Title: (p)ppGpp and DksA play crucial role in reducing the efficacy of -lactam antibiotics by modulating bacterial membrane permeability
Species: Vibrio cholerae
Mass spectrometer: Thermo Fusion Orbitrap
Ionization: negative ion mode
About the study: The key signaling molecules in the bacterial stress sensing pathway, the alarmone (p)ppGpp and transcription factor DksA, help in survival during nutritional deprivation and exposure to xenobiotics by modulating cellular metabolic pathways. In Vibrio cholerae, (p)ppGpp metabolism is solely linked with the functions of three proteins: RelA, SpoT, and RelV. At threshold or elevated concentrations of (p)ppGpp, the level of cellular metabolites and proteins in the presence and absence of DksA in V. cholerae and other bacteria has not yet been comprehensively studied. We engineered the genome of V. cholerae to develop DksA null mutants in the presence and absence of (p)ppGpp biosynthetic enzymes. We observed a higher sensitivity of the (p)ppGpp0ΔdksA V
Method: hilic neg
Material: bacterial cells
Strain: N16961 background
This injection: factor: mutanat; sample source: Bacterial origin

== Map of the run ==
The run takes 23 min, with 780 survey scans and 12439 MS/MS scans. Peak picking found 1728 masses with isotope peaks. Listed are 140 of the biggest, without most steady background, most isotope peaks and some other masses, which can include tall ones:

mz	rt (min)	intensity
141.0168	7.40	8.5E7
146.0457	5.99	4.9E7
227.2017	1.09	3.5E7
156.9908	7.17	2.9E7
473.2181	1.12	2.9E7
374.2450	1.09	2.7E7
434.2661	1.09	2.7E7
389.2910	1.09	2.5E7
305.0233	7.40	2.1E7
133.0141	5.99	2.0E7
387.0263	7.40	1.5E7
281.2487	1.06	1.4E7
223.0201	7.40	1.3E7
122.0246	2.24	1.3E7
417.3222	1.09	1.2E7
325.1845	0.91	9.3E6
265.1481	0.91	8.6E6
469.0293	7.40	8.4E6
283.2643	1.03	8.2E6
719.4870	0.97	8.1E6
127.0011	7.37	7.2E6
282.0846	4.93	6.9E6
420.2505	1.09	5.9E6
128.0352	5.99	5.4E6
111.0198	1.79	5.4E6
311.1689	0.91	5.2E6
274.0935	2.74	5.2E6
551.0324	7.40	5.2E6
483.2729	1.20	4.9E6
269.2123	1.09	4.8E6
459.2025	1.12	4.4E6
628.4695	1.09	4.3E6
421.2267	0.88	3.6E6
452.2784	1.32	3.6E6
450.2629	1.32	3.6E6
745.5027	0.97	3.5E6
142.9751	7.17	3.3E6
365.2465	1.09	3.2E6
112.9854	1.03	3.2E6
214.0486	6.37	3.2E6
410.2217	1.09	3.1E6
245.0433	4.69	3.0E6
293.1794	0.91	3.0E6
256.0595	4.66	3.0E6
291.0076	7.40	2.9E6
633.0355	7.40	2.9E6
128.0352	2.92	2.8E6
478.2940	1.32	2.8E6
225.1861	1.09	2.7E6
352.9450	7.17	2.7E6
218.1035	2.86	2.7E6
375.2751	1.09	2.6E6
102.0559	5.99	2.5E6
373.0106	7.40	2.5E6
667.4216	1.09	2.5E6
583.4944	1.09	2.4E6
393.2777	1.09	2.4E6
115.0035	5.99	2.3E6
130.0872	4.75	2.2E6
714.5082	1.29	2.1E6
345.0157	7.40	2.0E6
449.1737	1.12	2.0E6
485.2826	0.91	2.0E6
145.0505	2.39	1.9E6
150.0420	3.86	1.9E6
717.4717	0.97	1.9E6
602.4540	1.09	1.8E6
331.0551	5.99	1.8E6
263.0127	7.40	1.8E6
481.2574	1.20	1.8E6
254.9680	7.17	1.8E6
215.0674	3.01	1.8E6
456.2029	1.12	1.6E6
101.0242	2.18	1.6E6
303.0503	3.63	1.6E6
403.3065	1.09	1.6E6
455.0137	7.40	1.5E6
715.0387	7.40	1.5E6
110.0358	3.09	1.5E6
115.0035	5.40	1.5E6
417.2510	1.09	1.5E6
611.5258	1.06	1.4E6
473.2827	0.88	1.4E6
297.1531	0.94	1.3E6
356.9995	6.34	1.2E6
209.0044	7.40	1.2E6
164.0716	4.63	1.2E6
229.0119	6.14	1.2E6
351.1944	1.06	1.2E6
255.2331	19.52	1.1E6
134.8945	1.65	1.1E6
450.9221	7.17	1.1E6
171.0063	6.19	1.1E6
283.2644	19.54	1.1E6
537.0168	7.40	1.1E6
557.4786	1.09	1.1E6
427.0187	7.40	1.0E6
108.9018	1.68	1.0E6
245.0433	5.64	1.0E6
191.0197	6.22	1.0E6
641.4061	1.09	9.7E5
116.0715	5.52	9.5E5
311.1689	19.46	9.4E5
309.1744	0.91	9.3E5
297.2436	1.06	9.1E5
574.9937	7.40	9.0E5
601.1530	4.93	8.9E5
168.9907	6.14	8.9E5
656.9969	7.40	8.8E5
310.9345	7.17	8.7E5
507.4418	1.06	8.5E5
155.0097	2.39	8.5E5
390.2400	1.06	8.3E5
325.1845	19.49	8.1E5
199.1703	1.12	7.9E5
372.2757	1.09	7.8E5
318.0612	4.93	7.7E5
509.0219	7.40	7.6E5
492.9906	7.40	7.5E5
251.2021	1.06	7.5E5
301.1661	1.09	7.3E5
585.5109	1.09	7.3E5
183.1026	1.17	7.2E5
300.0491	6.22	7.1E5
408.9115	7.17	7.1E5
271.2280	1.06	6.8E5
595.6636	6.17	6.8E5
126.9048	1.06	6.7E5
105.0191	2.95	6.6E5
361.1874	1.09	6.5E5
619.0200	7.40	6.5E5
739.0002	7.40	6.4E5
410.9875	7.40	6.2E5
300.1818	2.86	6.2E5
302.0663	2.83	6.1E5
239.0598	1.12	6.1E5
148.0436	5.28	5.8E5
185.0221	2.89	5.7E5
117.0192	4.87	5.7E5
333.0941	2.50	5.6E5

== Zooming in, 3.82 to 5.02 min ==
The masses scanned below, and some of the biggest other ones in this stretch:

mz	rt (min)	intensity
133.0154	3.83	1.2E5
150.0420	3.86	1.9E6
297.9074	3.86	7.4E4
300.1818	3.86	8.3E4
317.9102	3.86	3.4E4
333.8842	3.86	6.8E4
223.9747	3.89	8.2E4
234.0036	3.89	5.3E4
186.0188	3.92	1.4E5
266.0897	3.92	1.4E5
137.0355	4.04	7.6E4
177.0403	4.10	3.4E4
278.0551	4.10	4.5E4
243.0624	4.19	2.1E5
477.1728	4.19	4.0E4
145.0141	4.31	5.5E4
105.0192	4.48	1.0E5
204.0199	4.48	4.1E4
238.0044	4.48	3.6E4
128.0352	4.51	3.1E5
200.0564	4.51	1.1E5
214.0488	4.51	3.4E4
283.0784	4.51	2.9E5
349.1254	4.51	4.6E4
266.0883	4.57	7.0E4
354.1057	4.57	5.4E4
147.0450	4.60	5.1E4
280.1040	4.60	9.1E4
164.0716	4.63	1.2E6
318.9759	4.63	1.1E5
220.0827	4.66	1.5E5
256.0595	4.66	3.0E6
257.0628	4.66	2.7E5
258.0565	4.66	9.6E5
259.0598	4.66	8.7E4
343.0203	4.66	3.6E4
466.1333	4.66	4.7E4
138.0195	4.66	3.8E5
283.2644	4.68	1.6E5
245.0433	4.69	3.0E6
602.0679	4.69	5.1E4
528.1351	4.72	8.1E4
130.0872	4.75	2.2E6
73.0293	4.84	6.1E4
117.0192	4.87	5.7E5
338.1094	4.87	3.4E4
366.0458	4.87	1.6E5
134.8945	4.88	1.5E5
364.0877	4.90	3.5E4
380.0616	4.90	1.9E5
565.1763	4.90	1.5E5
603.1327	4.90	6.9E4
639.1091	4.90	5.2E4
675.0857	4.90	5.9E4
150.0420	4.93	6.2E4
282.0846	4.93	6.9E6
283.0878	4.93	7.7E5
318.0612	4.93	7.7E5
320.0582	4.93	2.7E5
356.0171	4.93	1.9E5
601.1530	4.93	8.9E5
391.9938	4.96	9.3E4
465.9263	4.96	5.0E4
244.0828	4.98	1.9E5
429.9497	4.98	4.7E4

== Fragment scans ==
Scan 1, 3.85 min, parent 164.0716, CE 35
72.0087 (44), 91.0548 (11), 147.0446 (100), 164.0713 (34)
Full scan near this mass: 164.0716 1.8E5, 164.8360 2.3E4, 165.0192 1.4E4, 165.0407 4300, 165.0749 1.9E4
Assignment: [M-H]- of C9H11NO2: Phenylalanine, NC(Cc1ccccc1)C(=O)O.
Chance of each structure for C9H11NO2 [M-H]-:
  Phenylalanine, NC(Cc1ccccc1)C(=O)O, p=97%
  not listed, p=3%
Peaks:
  72.0087 C2H2NO2- (loss of C7H8)
  91.0548 C7H7- from *Cc1ccccc1
  147.0446 C9H7O2- (loss of NH3)
  164.0713 C9H10NO2- (precursor)

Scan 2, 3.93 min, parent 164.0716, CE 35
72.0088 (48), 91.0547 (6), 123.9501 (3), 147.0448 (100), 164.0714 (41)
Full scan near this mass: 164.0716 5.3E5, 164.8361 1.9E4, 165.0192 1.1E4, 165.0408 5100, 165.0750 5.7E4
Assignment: [M-H]- of C9H11NO2: Phenylalanine, NC(Cc1ccccc1)C(=O)O.
Chance of each structure for C9H11NO2 [M-H]-:
  Phenylalanine, NC(Cc1ccccc1)C(=O)O, p=97%
  not listed, p=3%
Peaks:
  72.0088 C2H2NO2- (loss of C7H8)
  91.0547 C7H7- from *Cc1ccccc1
  147.0448 C9H7O2- (loss of NH3)
  164.0714 C9H10NO2- (precursor)

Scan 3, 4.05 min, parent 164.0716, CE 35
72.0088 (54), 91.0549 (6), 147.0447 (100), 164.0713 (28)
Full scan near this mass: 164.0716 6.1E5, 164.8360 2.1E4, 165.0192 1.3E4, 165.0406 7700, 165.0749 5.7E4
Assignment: [M-H]- of C9H11NO2: Phenylalanine, NC(Cc1ccccc1)C(=O)O. Class: Carboxylic acids and derivatives.
Chance of each structure for C9H11NO2 [M-H]-:
  Phenylalanine, NC(Cc1ccccc1)C(=O)O, p=97%
  not listed, p=3%
Peaks:
  72.0088 C2H2NO2- (loss of C7H8)
  91.0549 C7H7- from *Cc1ccccc1
  147.0447 C9H7O2- (loss of NH3)
  164.0713 C9H10NO2- (precursor)

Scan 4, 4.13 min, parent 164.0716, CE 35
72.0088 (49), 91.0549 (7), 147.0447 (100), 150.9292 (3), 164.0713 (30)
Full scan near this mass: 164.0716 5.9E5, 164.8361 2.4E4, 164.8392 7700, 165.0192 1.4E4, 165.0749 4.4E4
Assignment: [M-H]- of C9H11NO2: Phenylalanine, NC(Cc1ccccc1)C(=O)O. Class: Carboxylic acids and derivatives.
Chance of each structure for C9H11NO2 [M-H]-:
  Phenylalanine, NC(Cc1ccccc1)C(=O)O, p=97%
  not listed, p=3%
Peaks:
  72.0088 C2H2NO2- (loss of C7H8)
  91.0549 C7H7- from *Cc1ccccc1
  147.0447 C9H7O2- (loss of NH3)
  164.0713 C9H10NO2- (precursor)

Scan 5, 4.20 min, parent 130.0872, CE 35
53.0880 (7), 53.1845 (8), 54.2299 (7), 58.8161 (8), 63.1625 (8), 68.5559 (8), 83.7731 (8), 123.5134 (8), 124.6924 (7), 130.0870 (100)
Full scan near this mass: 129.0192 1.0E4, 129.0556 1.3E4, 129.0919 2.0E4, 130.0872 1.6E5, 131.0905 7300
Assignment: Composition C6H12NO2-; not identified further. This scan alone may not settle the call.

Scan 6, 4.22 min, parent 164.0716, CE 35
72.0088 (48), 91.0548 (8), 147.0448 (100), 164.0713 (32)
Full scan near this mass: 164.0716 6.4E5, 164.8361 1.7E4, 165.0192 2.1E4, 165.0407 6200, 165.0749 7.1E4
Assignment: [M-H]- of C9H11NO2: Phenylalanine, NC(Cc1ccccc1)C(=O)O. Class: Carboxylic acids and derivatives.
Chance of each structure for C9H11NO2 [M-H]-:
  Phenylalanine, NC(Cc1ccccc1)C(=O)O, p=97%
  not listed, p=3%
Peaks:
  72.0088 C2H2NO2- (loss of C7H8)
  91.0548 C7H7- from *Cc1ccccc1
  147.0448 C9H7O2- (loss of NH3)
  164.0713 C9H10NO2- (precursor)

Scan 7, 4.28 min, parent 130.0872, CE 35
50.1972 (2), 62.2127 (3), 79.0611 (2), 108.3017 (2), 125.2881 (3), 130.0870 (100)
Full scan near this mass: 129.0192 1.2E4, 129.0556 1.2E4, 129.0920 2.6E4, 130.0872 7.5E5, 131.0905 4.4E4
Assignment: Composition C6H12NO2-; not identified further. This scan alone may not settle the call.

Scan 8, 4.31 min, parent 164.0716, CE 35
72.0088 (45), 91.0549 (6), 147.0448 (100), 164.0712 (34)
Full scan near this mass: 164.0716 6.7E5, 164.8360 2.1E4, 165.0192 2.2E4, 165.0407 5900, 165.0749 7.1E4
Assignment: [M-H]- of C9H11NO2: Phenylalanine, NC(Cc1ccccc1)C(=O)O. Class: Carboxylic acids and derivatives.
Chance of each structure for C9H11NO2 [M-H]-:
  Phenylalanine, NC(Cc1ccccc1)C(=O)O, p=97%
  not listed, p=3%
Peaks:
  72.0088 C2H2NO2- (loss of C7H8)
  91.0549 C7H7- from *Cc1ccccc1
  147.0448 C9H7O2- (loss of NH3)
  164.0712 C9H10NO2- (precursor)

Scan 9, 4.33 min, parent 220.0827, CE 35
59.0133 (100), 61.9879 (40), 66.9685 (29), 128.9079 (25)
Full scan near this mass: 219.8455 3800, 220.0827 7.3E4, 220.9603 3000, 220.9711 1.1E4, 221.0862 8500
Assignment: Composition C8H14NO6-; not identified further.
Peaks:
  59.0133 C2H3O2-

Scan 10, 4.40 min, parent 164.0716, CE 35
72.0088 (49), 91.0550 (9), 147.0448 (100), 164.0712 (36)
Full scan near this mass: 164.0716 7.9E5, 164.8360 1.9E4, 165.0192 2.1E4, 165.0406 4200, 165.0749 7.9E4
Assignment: [M-H]- of C9H11NO2: Phenylalanine, NC(Cc1ccccc1)C(=O)O. Class: Carboxylic acids and derivatives.
Chance of each structure for C9H11NO2 [M-H]-:
  Phenylalanine, NC(Cc1ccccc1)C(=O)O, p=97%
  not listed, p=3%
Peaks:
  72.0088 C2H2NO2- (loss of C7H8)
  91.0550 C7H7- from *Cc1ccccc1
  147.0448 C9H7O2- (loss of NH3)
  164.0712 C9H10NO2- (precursor)

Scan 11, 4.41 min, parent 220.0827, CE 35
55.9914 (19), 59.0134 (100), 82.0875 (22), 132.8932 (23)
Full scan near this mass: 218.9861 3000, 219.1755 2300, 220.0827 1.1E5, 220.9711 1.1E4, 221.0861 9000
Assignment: C8H14NO6-; most likely C8H15NO6 as [M-H]-. No structure assigned.
Chance of each structure for C8H15NO6 [M-H]-:
  N-Acetyl-D-Mannosamine, CC(=O)NC(C=O)C(O)C(O)C(O)CO, p=26%
  not listed, p=74%
Peaks:
  59.0134 C2H3O2-

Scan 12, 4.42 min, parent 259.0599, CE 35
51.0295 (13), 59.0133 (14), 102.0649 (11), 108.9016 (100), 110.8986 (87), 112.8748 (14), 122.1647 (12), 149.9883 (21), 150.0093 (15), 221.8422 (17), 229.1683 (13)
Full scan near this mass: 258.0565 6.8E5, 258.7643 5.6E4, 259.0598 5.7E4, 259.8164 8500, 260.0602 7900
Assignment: Reads as inorganic or metal-containing ion. The spectrum may be mixed.

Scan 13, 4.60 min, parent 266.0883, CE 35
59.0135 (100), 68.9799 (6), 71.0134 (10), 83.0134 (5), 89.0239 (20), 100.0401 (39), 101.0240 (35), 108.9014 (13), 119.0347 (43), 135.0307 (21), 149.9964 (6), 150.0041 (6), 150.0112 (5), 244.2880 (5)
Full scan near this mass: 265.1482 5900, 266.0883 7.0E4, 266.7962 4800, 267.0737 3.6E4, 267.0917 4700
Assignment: Elutes with scan 11, and together they fit one molecule, C8H15NO6, as [M-H]- there and [M+HCOO]- here. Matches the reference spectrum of N-acetylglucosamine. Formula C8H15NO6, ion [M+HCOO]-, structure CC(O)=NC1C(O)OC(CO)C(O)C1O. The isomer N-Acetyl-D-Mannosamine (CC(=O)NC(C=O)C(O)C(O)C(O)CO) fits about as well. Compound class: Organic oxygen compounds > Organooxygen compounds.
Peaks:
  59.0135 C2H3O2-
  71.0134 C3H3O2-
  83.0134 C4H3O2-
  89.0239 C3H5O3-
  100.0401 C4H6NO2-
  101.0240 C4H5O3-
  119.0347 C4H7O4-

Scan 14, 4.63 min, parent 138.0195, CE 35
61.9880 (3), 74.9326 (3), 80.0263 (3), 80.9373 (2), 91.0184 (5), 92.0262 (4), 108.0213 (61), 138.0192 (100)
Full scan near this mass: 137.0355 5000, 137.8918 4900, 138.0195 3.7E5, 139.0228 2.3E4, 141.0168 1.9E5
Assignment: C6H4NO3-; most likely C6H5NO3 as [M-H]-. No structure assigned.

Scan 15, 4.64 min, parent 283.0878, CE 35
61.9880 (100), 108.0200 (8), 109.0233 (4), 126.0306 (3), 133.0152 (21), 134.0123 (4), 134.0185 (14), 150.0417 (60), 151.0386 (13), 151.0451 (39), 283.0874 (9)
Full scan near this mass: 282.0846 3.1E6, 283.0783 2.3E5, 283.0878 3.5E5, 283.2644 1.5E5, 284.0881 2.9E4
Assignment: Composition C10H12N5O5-; not identified further. The selected precursor is its M+1 isotope peak. The spectrum may be mixed.

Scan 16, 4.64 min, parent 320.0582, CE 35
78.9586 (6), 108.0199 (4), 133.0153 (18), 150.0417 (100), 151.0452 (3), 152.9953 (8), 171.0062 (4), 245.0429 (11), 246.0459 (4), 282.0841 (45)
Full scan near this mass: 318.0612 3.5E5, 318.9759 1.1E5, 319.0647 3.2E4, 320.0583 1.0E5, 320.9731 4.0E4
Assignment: Tentatively Guanosine, Nc1nc2c(ncn2C2OC(CO)C(O)C2O)c(=O)[nH]1 or a related isomer (C10H13N5O5, [M+Cl]-). The selected precursor is its M+2 isotope peak.

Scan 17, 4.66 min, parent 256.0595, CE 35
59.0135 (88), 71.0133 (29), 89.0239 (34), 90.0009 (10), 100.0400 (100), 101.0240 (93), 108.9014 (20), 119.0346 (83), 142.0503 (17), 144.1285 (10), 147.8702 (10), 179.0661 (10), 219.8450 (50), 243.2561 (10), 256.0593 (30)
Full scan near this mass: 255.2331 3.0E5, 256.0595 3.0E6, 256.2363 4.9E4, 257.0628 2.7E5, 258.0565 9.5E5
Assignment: Appears at about the same time as scan 13, and the two masses fit one molecule, C8H15NO6, as [M+HCOO]- there and [M+Cl]- here. So this ion is probably C8H15ClNO6-.
Peaks:
  59.0135 C2H3O2-
  71.0133 C3H3O2-
  89.0239 C3H5O3-
  100.0400 C4H6NO2-
  101.0240 C4H5O3-
  119.0346 C4H7O4-
  142.0503 C6H8NO3-
  256.0593 C8H15ClNO6- (precursor)

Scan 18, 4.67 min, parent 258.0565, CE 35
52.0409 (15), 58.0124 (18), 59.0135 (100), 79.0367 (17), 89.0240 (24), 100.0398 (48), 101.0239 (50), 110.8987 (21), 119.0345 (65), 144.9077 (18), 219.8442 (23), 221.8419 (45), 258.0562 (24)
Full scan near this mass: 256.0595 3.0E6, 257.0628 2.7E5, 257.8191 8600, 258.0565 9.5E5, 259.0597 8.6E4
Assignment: C8H15ClNO6-; most likely C8H15NO6 as [M+Cl]-. No structure assigned. Class: Organooxygen compounds. The selected precursor is its M+2 isotope peak.

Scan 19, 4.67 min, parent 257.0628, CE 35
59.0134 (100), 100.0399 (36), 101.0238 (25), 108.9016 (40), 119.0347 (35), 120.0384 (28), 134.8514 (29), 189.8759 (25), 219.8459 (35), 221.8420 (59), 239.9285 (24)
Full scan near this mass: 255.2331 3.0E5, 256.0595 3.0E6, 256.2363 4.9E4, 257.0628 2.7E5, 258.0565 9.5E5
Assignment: Composition C8H15ClNO6-; not identified further. The selected precursor is its M+1 isotope peak.

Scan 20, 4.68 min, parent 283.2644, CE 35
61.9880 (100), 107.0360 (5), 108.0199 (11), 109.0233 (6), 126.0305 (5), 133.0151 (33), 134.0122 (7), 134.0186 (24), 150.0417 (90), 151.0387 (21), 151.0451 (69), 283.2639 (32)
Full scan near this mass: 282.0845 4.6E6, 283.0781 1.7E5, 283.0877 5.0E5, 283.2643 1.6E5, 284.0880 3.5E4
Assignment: Tentative composition C18H35O2-. Some main peaks are unassigned, so the spectrum may be mixed. The spectrum may be mixed.

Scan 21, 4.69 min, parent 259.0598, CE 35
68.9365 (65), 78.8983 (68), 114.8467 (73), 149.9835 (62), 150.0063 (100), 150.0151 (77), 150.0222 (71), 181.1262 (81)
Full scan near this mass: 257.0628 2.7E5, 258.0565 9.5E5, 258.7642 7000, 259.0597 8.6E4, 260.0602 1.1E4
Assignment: Reads as inorganic or metal-containing ion. This scan alone may not settle the call.

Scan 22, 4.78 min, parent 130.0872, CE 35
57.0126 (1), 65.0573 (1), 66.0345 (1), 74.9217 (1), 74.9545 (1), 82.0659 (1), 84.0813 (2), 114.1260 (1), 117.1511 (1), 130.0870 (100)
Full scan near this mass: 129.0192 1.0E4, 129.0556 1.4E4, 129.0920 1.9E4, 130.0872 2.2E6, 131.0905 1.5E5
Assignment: Tentative composition C6H12NO2-.

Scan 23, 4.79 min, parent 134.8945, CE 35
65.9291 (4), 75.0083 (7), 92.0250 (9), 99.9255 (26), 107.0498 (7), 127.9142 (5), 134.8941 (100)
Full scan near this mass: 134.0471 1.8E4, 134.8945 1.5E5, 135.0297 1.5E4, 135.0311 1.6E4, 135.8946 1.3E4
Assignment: No confident match or formula.

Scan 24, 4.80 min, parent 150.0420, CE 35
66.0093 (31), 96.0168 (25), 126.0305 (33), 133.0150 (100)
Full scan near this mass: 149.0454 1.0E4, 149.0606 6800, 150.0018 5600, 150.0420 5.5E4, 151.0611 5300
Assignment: Composition C5H4N5O-; not identified further. Class: Imidazopyrimidines. Possibly formed in the source.

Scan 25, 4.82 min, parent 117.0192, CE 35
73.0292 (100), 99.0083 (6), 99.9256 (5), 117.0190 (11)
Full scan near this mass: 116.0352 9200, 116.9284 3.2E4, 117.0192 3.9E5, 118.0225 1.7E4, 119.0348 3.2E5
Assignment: Composition C4H5O4-; not identified further.
Peaks:
  73.0292 C3H5O2- (loss of CO2)
  99.0083 C4H3O3- (loss of H2O)
  117.0190 C4H5O4- (precursor)

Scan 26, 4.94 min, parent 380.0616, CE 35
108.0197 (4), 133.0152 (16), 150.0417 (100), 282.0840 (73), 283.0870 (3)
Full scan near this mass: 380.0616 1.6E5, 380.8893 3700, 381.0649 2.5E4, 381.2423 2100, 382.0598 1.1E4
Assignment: Ion C10H15N5O9P-; neutral C10H16N5O9P, RDBE 6; structure open.
Peaks:
  150.0417 C5H4N5O-
  282.0840 C10H12N5O5- (loss of H3PO4)

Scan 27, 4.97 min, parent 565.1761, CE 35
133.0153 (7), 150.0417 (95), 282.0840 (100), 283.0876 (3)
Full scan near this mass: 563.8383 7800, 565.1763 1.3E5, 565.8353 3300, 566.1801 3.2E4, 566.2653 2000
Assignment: Composition C20H25N10O10-; not identified further.
Peaks:
  150.0417 C5H4N5O-

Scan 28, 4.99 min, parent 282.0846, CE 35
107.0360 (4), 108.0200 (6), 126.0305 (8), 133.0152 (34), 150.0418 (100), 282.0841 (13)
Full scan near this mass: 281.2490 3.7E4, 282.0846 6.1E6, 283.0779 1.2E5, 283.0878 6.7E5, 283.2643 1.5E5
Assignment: C10H13N5O5, seen as [M-H]-. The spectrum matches Guanosine, c12ncn(C3OC(CO)C(O)C3O)c1[nH]c(N)nc2=O (MSI level 2). No standard was run, so an isomer is possible.
Peaks:
  107.0360 C4H3N4-
  108.0200 C4H2N3O-
  126.0305 C4H4N3O2-
  150.0418 C5H4N5O- from *n1cnc2c(=O)nc(N)[nH]c21
  282.0841 C10H12N5O5- (precursor)

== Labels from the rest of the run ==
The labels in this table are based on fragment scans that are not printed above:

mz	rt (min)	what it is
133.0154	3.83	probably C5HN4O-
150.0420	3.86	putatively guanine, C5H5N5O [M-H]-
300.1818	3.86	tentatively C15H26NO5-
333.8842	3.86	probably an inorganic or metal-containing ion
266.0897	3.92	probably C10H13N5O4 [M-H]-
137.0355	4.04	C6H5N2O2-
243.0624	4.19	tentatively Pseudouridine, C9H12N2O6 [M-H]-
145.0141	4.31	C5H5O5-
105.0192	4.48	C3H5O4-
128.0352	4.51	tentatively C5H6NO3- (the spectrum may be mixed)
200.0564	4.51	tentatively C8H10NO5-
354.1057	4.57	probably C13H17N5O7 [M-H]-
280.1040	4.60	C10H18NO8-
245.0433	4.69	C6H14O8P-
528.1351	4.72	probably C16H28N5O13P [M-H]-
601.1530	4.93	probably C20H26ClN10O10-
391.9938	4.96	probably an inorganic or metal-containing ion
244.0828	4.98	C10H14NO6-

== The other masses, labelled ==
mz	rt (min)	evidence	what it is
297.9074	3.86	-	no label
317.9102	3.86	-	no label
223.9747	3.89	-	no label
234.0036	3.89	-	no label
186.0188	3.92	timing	probably [M+Cl]- of the molecule that gives 150.0420 (putatively guanine)
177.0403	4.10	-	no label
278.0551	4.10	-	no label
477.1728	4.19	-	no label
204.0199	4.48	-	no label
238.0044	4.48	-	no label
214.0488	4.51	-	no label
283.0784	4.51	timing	probably [M+NO3]- of the molecule that gives 266.0883 (putatively N-acetylglucosamine or an isomer)
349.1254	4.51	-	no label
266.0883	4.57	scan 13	putatively N-acetylglucosamine or an isomer, C8H15NO6 [M+HCOO]-
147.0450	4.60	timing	probably an in-source fragment of the molecule that gives 164.0716 (Phenylalanine)
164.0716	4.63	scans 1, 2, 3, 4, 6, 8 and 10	Phenylalanine, C9H11NO2 [M-H]-
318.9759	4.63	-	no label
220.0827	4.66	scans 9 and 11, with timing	probably [M-H]- of the molecule that gives 266.0883 (putatively N-acetylglucosamine or an isomer)
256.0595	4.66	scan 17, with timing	probably [M+Cl]- of the molecule that gives 266.0883 (putatively N-acetylglucosamine or an isomer)
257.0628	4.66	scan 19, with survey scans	probably an isotope peak of 256.0595
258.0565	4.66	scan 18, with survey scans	probably an isotope peak of 256.0595
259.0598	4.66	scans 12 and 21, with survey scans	probably an isotope peak of 256.0595
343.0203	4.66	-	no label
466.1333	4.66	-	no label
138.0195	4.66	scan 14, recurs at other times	probably C6H5NO3 [M-H]- (perhaps background, or a peak's tail)
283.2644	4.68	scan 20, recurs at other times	tentatively C18H35O2- (the spectrum may be mixed) (perhaps background, or a peak's tail)
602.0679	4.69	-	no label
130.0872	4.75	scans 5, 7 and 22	probably C6H12NO2-
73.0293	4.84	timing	probably an in-source fragment of the molecule that gives 117.0192 (C4H5O4-)
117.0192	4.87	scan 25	C4H5O4-
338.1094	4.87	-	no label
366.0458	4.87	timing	probably [M+HCOO]- of the molecule that gives 380.0616 (C8H12N5O7P)
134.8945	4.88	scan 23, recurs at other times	no label (perhaps background, or a peak's tail)
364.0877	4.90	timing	probably [M-H+CH3COONa]- of the molecule that gives 282.0846 (putatively Guanosine)
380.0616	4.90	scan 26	C10H15N5O9P-, which with 366.0458 and 356.0171 fits [M+CH3COO]- of C8H12N5O7P
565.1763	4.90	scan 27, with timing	probably [2M-H]- of the molecule that gives 282.0846 (putatively Guanosine)
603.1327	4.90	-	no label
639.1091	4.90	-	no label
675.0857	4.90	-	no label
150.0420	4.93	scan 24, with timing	C5H4N5O-, probably an in-source fragment of the molecule that gives 282.0846 (putatively Guanosine)
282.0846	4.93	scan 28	putatively Guanosine, C10H13N5O5 [M-H]-
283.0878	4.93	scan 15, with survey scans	probably an isotope peak of 282.0846
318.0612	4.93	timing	probably [M+Cl]- of the molecule that gives 282.0846 (putatively Guanosine)
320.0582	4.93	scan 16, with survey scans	probably an isotope peak of 318.0612
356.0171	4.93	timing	probably [M+Cl]- of the molecule that gives 380.0616 (C8H12N5O7P)
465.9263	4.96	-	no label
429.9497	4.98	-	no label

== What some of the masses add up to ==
- At 3.86 min, 2 masses probably come from one molecule, putatively guanine (C5H5N5O): 150.0420 [M-H]- and 186.0188 [M+Cl]-.
- At 4.57 min, 4 masses probably come from one molecule, putatively N-acetylglucosamine or an isomer (C8H15NO6): 266.0883 [M+HCOO]-, 220.0827 [M-H]-, 256.0595 [M+Cl]- and 283.0784 [M+NO3]-.
- At 4.63 min, 2 masses probably come from one molecule, Phenylalanine (C9H11NO2): 164.0716 [M-H]- and 147.0450 fragment.
- At 4.90 min, 3 masses probably come from one molecule, C8H12N5O7P: 380.0616 [M+CH3COO]-, 366.0458 [M+HCOO]- and 356.0171 [M+Cl]-.
- At 4.93 min, 5 masses probably come from one molecule, putatively Guanosine (C10H13N5O5): 282.0846 [M-H]-, 318.0612 [M+Cl]-, 364.0877 [M-H+CH3COONa]-, 565.1763 [2M-H]- and 150.0420 fragment.